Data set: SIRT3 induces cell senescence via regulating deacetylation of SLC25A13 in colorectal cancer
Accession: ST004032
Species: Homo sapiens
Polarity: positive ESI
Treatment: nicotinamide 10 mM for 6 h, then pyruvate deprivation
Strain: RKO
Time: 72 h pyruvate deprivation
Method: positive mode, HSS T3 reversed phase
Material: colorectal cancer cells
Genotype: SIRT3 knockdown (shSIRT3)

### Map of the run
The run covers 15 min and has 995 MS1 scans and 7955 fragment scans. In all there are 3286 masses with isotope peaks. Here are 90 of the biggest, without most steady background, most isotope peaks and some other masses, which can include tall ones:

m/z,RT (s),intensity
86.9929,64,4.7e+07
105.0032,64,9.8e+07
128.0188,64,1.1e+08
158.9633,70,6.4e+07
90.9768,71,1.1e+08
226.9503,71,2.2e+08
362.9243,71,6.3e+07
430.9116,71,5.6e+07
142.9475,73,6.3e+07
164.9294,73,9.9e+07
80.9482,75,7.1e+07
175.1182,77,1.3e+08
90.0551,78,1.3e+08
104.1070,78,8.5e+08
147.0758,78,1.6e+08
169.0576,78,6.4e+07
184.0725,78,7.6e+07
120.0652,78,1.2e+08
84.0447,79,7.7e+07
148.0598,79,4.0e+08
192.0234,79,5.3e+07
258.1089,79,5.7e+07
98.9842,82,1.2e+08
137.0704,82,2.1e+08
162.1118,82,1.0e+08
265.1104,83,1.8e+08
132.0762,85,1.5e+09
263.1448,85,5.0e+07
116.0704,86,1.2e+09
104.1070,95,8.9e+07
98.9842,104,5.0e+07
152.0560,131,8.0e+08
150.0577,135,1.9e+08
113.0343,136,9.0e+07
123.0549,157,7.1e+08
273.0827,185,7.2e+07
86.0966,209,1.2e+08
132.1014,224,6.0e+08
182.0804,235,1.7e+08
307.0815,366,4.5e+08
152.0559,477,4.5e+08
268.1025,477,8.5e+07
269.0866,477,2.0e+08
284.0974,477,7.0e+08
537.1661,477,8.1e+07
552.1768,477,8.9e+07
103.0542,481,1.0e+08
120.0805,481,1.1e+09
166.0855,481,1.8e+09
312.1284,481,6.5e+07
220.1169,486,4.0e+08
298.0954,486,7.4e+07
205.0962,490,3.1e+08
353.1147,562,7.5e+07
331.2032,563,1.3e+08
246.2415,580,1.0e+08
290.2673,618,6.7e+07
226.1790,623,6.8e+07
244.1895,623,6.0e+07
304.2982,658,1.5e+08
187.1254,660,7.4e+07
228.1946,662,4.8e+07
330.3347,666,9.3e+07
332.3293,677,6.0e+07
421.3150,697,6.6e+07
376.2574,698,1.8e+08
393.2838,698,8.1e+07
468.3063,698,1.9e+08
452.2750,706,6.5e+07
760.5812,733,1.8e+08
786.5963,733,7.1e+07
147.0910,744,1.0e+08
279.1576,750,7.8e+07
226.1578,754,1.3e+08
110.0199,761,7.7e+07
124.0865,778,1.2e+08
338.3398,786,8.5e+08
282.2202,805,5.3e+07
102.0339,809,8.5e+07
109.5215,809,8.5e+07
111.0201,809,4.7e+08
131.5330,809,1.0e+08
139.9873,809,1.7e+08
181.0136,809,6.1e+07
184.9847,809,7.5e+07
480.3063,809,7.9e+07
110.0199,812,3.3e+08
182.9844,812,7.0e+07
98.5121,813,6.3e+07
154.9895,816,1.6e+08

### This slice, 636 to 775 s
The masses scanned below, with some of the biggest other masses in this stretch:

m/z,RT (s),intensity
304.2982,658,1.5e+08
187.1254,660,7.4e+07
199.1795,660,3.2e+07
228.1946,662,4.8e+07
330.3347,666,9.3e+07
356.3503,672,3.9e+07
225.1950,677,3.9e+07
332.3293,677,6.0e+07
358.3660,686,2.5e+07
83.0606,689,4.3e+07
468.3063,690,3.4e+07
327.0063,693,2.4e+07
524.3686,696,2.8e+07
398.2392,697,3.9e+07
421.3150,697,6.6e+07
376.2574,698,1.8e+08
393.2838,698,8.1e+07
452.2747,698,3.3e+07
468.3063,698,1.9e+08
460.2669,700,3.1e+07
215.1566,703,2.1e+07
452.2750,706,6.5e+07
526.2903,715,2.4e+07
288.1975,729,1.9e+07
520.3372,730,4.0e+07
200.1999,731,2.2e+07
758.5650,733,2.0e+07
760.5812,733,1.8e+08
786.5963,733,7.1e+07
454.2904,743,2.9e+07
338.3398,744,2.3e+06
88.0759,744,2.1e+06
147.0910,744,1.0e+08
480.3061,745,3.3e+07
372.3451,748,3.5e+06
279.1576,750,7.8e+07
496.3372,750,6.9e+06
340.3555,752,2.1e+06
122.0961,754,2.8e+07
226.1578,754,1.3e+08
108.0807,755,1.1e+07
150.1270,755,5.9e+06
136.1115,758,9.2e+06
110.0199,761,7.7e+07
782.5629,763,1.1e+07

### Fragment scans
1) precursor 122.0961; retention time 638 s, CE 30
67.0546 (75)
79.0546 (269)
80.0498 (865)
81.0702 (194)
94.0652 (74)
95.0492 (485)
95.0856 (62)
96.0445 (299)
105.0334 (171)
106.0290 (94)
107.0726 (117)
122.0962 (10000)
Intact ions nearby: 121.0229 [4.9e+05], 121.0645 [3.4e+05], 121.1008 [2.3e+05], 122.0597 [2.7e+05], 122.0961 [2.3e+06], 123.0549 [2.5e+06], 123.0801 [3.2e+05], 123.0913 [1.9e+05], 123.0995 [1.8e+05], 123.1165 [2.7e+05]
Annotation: Likely formula C8H11N ([M+H]+, ion C8H12N+). (p = 0.89).
Assigned peaks: 122.0962: precursor; 107.0726: C7H9N+•; 95.0856: C7H11+ (HCN lost); 94.0652: C6H8N+ (C2H4 lost); 81.0702: C6H9+ (C2H3N lost); 80.0498: C5H6N+ (C3H6 lost); 79.0546: C6H7+ (C2H5N lost); 67.0546: C5H7+ (C3H5N lost)

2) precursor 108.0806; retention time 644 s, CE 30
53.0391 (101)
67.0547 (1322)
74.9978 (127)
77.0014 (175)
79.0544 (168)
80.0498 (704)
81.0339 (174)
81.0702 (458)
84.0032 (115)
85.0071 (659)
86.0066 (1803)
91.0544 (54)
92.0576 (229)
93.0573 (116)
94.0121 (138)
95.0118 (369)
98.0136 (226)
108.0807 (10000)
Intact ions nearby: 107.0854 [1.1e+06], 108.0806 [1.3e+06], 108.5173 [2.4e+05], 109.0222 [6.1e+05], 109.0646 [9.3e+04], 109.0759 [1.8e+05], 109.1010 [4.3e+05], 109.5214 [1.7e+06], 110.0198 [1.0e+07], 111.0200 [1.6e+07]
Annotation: Ion formula probably C7H10N+. This spectrum alone may not be enough to confirm it.

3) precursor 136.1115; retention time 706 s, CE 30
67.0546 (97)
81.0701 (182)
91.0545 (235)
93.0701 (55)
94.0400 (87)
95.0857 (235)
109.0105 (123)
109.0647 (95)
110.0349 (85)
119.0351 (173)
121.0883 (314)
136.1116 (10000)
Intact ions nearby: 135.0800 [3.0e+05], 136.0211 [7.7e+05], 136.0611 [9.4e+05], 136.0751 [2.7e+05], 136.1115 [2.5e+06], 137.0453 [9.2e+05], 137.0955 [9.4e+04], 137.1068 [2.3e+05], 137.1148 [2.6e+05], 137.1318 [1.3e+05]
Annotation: Composition C9H14N+; not identified further. (p = 1.00).
Assigned peaks: 136.1116: precursor; 121.0883: C8H11N+•; 95.0857: C7H11+ (C2H3N lost); 93.0701: C7H9+ (C2H5N lost); 91.0545: C7H7+ (C2H7N lost); 81.0701: C6H9+ (C3H5N lost); 67.0546: C5H7+ (C4H7N lost)

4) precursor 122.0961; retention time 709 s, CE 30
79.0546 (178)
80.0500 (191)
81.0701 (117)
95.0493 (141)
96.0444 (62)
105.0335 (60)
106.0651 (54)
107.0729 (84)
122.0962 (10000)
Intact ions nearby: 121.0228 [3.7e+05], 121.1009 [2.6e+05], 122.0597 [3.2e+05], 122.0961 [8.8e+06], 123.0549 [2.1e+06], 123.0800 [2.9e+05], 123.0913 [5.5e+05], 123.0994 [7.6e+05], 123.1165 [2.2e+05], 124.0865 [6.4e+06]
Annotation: Composition C8H12N+; not identified further. (p = 0.99).
Assigned peaks: 122.0962: precursor; 107.0729: C7H9N+•; 106.0651: C7H8N+ (CH4 lost); 81.0701: C6H9+ (C2H3N lost); 80.0500: C5H6N+ (C3H6 lost); 79.0546: C6H7+ (C2H5N lost)

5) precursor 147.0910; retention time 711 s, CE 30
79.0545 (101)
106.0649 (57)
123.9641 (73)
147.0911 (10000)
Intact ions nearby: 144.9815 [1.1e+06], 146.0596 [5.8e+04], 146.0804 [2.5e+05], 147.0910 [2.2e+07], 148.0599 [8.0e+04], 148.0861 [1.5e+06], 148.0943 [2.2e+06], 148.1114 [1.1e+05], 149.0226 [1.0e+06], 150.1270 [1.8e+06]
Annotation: Composition C9H11N2+; not identified further. (p = 0.97).
Assigned peaks: 147.0911: precursor; 106.0649: C7H8N+ (C2H3N lost); 79.0545: C6H7+ (C3H4N2 lost)

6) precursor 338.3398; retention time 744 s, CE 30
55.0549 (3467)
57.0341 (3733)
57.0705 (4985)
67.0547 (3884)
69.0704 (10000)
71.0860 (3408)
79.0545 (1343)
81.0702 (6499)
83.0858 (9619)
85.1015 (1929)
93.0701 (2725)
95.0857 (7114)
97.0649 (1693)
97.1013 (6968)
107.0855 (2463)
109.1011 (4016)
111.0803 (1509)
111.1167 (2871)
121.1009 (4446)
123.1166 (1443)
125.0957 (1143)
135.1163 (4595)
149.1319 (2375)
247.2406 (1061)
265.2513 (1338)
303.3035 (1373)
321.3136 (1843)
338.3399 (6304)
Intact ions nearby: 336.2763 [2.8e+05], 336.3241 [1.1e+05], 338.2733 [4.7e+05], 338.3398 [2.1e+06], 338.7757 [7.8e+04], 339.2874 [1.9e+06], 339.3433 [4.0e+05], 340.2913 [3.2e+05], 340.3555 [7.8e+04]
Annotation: Composition C22H44NO+; not identified further. (p = 1.00). Likely class: Fatty Acyls.
Assigned peaks: 338.3399: precursor; 303.3035: C22H39+ (H2O + NH3 lost); 265.2513: C18H33O+ (C4H11N lost); 149.1319: C11H17+; 135.1163: C10H15+; 125.0957: C8H13O+; 123.1166: C9H15+; 121.1009: C9H13+; 111.1167: C8H15+; 111.0803: C7H11O+; 109.1011: C8H13+; 107.0855: C8H11+; 97.1013: C7H13+; 97.0649: C6H9O+; 95.0857: C7H11+; 93.0701: C7H9+; 85.1015: C6H13+; 83.0858: C6H11+; 81.0702: C6H9+; 79.0545: C6H7+; 71.0860: C5H11+; 69.0704: C5H9+; 67.0547: C5H7+; 57.0705: C4H9+; 57.0341: C3H5O+; 55.0549: C4H7+

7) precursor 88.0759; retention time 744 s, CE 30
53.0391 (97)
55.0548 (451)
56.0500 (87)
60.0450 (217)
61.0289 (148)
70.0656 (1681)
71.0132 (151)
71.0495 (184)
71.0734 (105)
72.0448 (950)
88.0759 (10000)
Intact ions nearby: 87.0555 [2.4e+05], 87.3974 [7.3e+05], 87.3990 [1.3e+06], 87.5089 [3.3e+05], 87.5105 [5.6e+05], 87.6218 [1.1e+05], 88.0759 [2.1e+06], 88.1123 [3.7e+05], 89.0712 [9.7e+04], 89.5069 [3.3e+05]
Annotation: Composition C4H10NO+; not identified further. (p = 0.92).
Assigned peaks: 88.0759: precursor; 72.0448: C3H6NO+ (CH4 lost); 71.0495: C4H7O+ (NH3 lost); 70.0656: C4H8N+ (H2O lost); 60.0450: C2H6NO+ (C2H4 lost); 56.0500: C3H6N+ (CH4O lost); 53.0391: C4H5+ (H2O + NH3 lost)
Candidates for C4H9NO [M+H]+, with the chance of each: Isobutyramide, CC(C)C(N)=O: 0.17; Dimethylacetamide, CC(=O)N(C)C: 0.17; Butyramide, CCCC(N)=O: 0.13; 2-amino-2-methylcyclopropan-1-ol, CC1(N)CC1O: 0.04; butanal oxime, CCCC=NO: 0.04; something else: 0.45

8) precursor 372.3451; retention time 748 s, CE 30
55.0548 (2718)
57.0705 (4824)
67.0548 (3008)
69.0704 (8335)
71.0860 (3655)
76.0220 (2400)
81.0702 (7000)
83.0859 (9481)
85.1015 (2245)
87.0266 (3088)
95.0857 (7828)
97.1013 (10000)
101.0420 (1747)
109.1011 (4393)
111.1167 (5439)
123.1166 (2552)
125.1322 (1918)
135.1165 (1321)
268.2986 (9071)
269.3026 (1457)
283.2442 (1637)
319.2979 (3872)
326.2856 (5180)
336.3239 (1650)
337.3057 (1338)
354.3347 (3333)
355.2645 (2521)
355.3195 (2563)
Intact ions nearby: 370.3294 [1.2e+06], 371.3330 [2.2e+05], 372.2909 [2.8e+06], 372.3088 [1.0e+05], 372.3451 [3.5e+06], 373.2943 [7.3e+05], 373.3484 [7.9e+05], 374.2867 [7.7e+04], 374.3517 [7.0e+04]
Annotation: Composition C22H46NO3+; not identified further. (p = 0.99).
Assigned peaks: 355.3195: C22H43O3+ (NH3 lost); 268.2986: C18H38N+ (C4H8O3 lost); 135.1165: C10H15+; 125.1322: C9H17+; 123.1166: C9H15+; 111.1167: C8H15+; 109.1011: C8H13+; 97.1013: C7H13+; 95.0857: C7H11+; 85.1015: C6H13+; 83.0859: C6H11+; 81.0702: C6H9+; 71.0860: C5H11+; 69.0704: C5H9+; 67.0548: C5H7+; 57.0705: C4H9+; 55.0548: C4H7+

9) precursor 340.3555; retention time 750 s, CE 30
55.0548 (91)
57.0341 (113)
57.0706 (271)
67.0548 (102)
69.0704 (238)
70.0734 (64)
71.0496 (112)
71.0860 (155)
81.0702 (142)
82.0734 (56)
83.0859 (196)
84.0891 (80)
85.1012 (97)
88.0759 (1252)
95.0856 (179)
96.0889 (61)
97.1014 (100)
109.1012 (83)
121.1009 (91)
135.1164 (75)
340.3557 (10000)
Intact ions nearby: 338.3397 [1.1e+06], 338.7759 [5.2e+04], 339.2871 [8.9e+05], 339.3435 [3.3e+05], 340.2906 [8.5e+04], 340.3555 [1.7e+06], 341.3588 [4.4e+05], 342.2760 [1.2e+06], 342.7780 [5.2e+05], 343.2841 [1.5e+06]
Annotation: Composition C22H46NO+; not identified further. (p = 0.95).
Assigned peaks: 340.3557: precursor; 135.1164: C10H15+; 121.1009: C9H13+; 109.1012: C8H13+; 97.1014: C7H13+; 95.0856: C7H11+; 88.0759: C4H10NO+; 85.1012: C6H13+; 83.0859: C6H11+; 81.0702: C6H9+; 71.0860: C5H11+; 71.0496: C4H7O+; 69.0704: C5H9+; 67.0548: C5H7+; 57.0706: C4H9+; 57.0341: C3H5O+; 55.0548: C4H7+
Candidates, with the chance of each: Docosanamide, CCCCCCCCCCCCCCCCCCCCCC(N)=O as [M+H]+: 0.33; docos-1-en-1-one, CCCCCCCCCCCCCCCCCCCCC=C=O as [M+NH4]+: 0.06; docos-13-en-2-one, CCCCCCCCC=CCCCCCCCCCCC(C)=O as [M+NH4]+: 0.04; 2-methylidenehenicosanal, C=C(C=O)CCCCCCCCCCCCCCCCCCC as [M+NH4]+: 0.03; something else: 0.54

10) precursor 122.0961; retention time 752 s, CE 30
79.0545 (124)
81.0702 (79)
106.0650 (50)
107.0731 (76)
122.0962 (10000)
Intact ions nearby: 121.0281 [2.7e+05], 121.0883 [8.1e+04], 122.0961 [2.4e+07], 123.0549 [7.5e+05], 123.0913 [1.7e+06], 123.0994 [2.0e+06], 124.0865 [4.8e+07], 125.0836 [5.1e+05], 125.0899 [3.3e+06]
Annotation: Composition C8H12N+; not identified further. (p = 1.00).
Assigned peaks: 122.0962: precursor; 107.0731: C7H9N+•; 106.0650: C7H8N+ (CH4 lost); 81.0702: C6H9+ (C2H3N lost); 79.0545: C6H7+ (C2H5N lost)

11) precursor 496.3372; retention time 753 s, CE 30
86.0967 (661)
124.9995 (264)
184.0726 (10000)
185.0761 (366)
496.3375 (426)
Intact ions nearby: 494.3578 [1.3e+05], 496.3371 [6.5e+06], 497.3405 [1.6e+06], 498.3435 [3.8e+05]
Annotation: Composition C24H51NO7P+; not identified further. (p = 0.99). Likely class: Glycerophospholipids.
Assigned peaks: 496.3375: precursor; 184.0726: C5H15NO4P+; 86.0967: C5H12N+

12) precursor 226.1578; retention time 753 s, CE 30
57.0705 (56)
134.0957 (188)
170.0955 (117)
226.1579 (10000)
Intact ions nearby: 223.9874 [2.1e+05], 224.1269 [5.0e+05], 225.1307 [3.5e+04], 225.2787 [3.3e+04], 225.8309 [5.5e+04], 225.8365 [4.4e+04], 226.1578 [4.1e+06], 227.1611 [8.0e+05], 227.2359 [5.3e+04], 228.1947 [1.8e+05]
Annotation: Composition C16H20N+; not identified further. (p = 1.00). Likely class: Benzene and substituted derivatives.
Assigned peaks: 226.1579: precursor; 170.0955: C12H12N+ (C4H8 lost); 134.0957: C9H12N+ (C7H8 lost); 57.0705: C4H9+ (C12H11N lost)

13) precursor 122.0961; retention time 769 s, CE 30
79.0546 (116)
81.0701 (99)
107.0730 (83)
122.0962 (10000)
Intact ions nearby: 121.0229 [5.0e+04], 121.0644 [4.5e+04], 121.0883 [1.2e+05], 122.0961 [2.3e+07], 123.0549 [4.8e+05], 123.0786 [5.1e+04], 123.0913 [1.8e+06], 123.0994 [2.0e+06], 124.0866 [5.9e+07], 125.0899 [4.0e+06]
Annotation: Composition C8H12N+; not identified further. (p = 1.00).
Assigned peaks: 122.0962: precursor; 107.0730: C7H9N+•; 81.0701: C6H9+ (C2H3N lost); 79.0546: C6H7+ (C2H5N lost)

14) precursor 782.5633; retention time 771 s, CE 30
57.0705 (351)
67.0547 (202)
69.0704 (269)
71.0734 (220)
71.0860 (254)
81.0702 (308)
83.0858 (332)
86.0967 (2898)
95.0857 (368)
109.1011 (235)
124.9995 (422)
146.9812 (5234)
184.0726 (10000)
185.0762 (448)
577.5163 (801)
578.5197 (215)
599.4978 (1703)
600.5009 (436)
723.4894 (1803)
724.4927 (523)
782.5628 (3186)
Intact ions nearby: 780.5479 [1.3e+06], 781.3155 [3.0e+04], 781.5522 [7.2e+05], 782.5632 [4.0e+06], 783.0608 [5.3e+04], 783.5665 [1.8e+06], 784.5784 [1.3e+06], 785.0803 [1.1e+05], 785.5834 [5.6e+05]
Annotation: Composition C42H82NNaO8P+; not identified further. (p = 0.95). Likely class: Glycerophospholipids.
Assigned peaks: 782.5628: precursor; 146.9812: C2H5NaO4P+; 86.0967: C5H12N+

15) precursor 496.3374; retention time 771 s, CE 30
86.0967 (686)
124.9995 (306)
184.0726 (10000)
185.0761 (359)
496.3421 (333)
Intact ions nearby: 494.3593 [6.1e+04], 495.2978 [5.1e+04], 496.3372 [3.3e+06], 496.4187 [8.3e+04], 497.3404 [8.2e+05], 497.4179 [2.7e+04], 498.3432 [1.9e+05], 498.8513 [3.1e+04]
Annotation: Composition C24H51NO7P+; not identified further. (p = 0.99). Likely class: Glycerophospholipids.
Assigned peaks: 496.3421: precursor; 184.0726: C5H15NO4P+; 86.0967: C5H12N+

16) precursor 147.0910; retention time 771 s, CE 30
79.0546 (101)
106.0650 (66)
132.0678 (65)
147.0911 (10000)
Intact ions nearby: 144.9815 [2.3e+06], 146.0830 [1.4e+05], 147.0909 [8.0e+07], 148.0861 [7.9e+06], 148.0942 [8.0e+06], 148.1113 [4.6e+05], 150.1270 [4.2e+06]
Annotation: Composition C9H11N2+; not identified further. (p = 1.00).
Assigned peaks: 147.0911: precursor; 132.0678: C8H8N2+•; 106.0650: C7H8N+ (C2H3N lost); 79.0546: C6H7+ (C3H4N2 lost)

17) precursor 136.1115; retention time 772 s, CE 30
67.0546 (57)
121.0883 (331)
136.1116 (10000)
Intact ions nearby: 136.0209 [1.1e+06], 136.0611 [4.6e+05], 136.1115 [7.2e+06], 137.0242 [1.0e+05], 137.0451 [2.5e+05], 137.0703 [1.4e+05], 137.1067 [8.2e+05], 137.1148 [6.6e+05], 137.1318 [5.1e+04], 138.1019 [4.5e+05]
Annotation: Composition C9H14N+; not identified further. (p = 1.00).
Assigned peaks: 136.1116: precursor; 121.0883: C8H11N+•; 67.0546: C5H7+ (C4H7N lost)

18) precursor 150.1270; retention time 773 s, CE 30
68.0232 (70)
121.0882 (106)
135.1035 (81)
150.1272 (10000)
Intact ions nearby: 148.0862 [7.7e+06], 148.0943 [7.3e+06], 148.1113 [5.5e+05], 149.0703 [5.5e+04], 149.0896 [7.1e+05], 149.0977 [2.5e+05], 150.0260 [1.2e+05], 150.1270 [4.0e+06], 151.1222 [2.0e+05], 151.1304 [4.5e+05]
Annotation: Composition C10H16N+; not identified further. (p = 0.97).
Assigned peaks: 150.1272: precursor; 135.1035: C9H13N+•; 121.0882: C8H11N+•

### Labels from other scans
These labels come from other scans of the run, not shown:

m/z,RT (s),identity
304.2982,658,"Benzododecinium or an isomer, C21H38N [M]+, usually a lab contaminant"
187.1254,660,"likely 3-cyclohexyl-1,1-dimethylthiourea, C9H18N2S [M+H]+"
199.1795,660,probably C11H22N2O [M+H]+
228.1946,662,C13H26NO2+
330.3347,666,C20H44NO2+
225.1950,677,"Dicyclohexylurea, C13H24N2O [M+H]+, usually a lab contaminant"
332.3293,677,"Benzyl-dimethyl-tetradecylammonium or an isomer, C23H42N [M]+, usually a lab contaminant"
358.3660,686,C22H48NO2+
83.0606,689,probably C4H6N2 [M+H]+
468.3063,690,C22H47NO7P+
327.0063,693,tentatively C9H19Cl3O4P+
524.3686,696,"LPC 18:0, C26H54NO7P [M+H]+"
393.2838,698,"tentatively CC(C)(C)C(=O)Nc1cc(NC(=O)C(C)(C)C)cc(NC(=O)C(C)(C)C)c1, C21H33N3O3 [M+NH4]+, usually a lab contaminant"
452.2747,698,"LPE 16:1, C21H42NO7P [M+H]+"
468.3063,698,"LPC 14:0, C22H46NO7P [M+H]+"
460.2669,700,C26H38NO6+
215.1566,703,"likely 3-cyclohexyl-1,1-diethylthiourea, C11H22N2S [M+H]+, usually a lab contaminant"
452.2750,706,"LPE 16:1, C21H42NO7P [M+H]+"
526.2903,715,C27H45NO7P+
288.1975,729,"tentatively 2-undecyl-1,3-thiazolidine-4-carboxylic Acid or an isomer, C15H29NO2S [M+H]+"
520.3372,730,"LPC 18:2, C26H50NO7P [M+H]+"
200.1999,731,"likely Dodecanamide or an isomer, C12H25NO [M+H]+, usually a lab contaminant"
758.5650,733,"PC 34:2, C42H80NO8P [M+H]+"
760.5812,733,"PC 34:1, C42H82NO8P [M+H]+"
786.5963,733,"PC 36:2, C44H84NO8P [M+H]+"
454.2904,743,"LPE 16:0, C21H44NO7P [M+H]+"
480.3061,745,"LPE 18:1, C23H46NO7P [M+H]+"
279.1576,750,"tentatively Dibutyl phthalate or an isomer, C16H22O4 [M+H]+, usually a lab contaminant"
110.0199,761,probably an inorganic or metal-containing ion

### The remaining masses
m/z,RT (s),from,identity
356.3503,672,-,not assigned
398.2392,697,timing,"probably [M+Na]+ of the molecule that gives 393.2838 (C21H33N3O3), usually a lab contaminant"
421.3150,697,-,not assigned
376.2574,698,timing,"probably [M+H]+ of the molecule that gives 393.2838 (C21H33N3O3), usually a lab contaminant"
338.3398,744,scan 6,C22H44NO+
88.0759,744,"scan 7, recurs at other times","C4H10NO+ (perhaps background, or a peak's tail)"
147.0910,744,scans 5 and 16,C9H11N2+
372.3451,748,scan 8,C22H46NO3+
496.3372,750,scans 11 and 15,C24H51NO7P+
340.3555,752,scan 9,C22H46NO+
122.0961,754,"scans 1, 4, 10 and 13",probably C8H11N [M+H]+
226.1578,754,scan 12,C16H20N+
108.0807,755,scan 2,tentatively C7H10N+
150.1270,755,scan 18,C10H16N+
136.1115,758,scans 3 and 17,C9H14N+
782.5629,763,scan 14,C42H82NNaO8P+

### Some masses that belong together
- At 698 s, 3 masses probably come from one molecule, tentatively CC(C)(C)C(=O)Nc1cc(NC(=O)C(C)(C)C)cc(NC(=O)C(C)(C)C)c1 (C21H33N3O3), usually a lab contaminant: 393.2838 [M+NH4]+, 376.2574 [M+H]+ and 398.2392 [M+Na]+.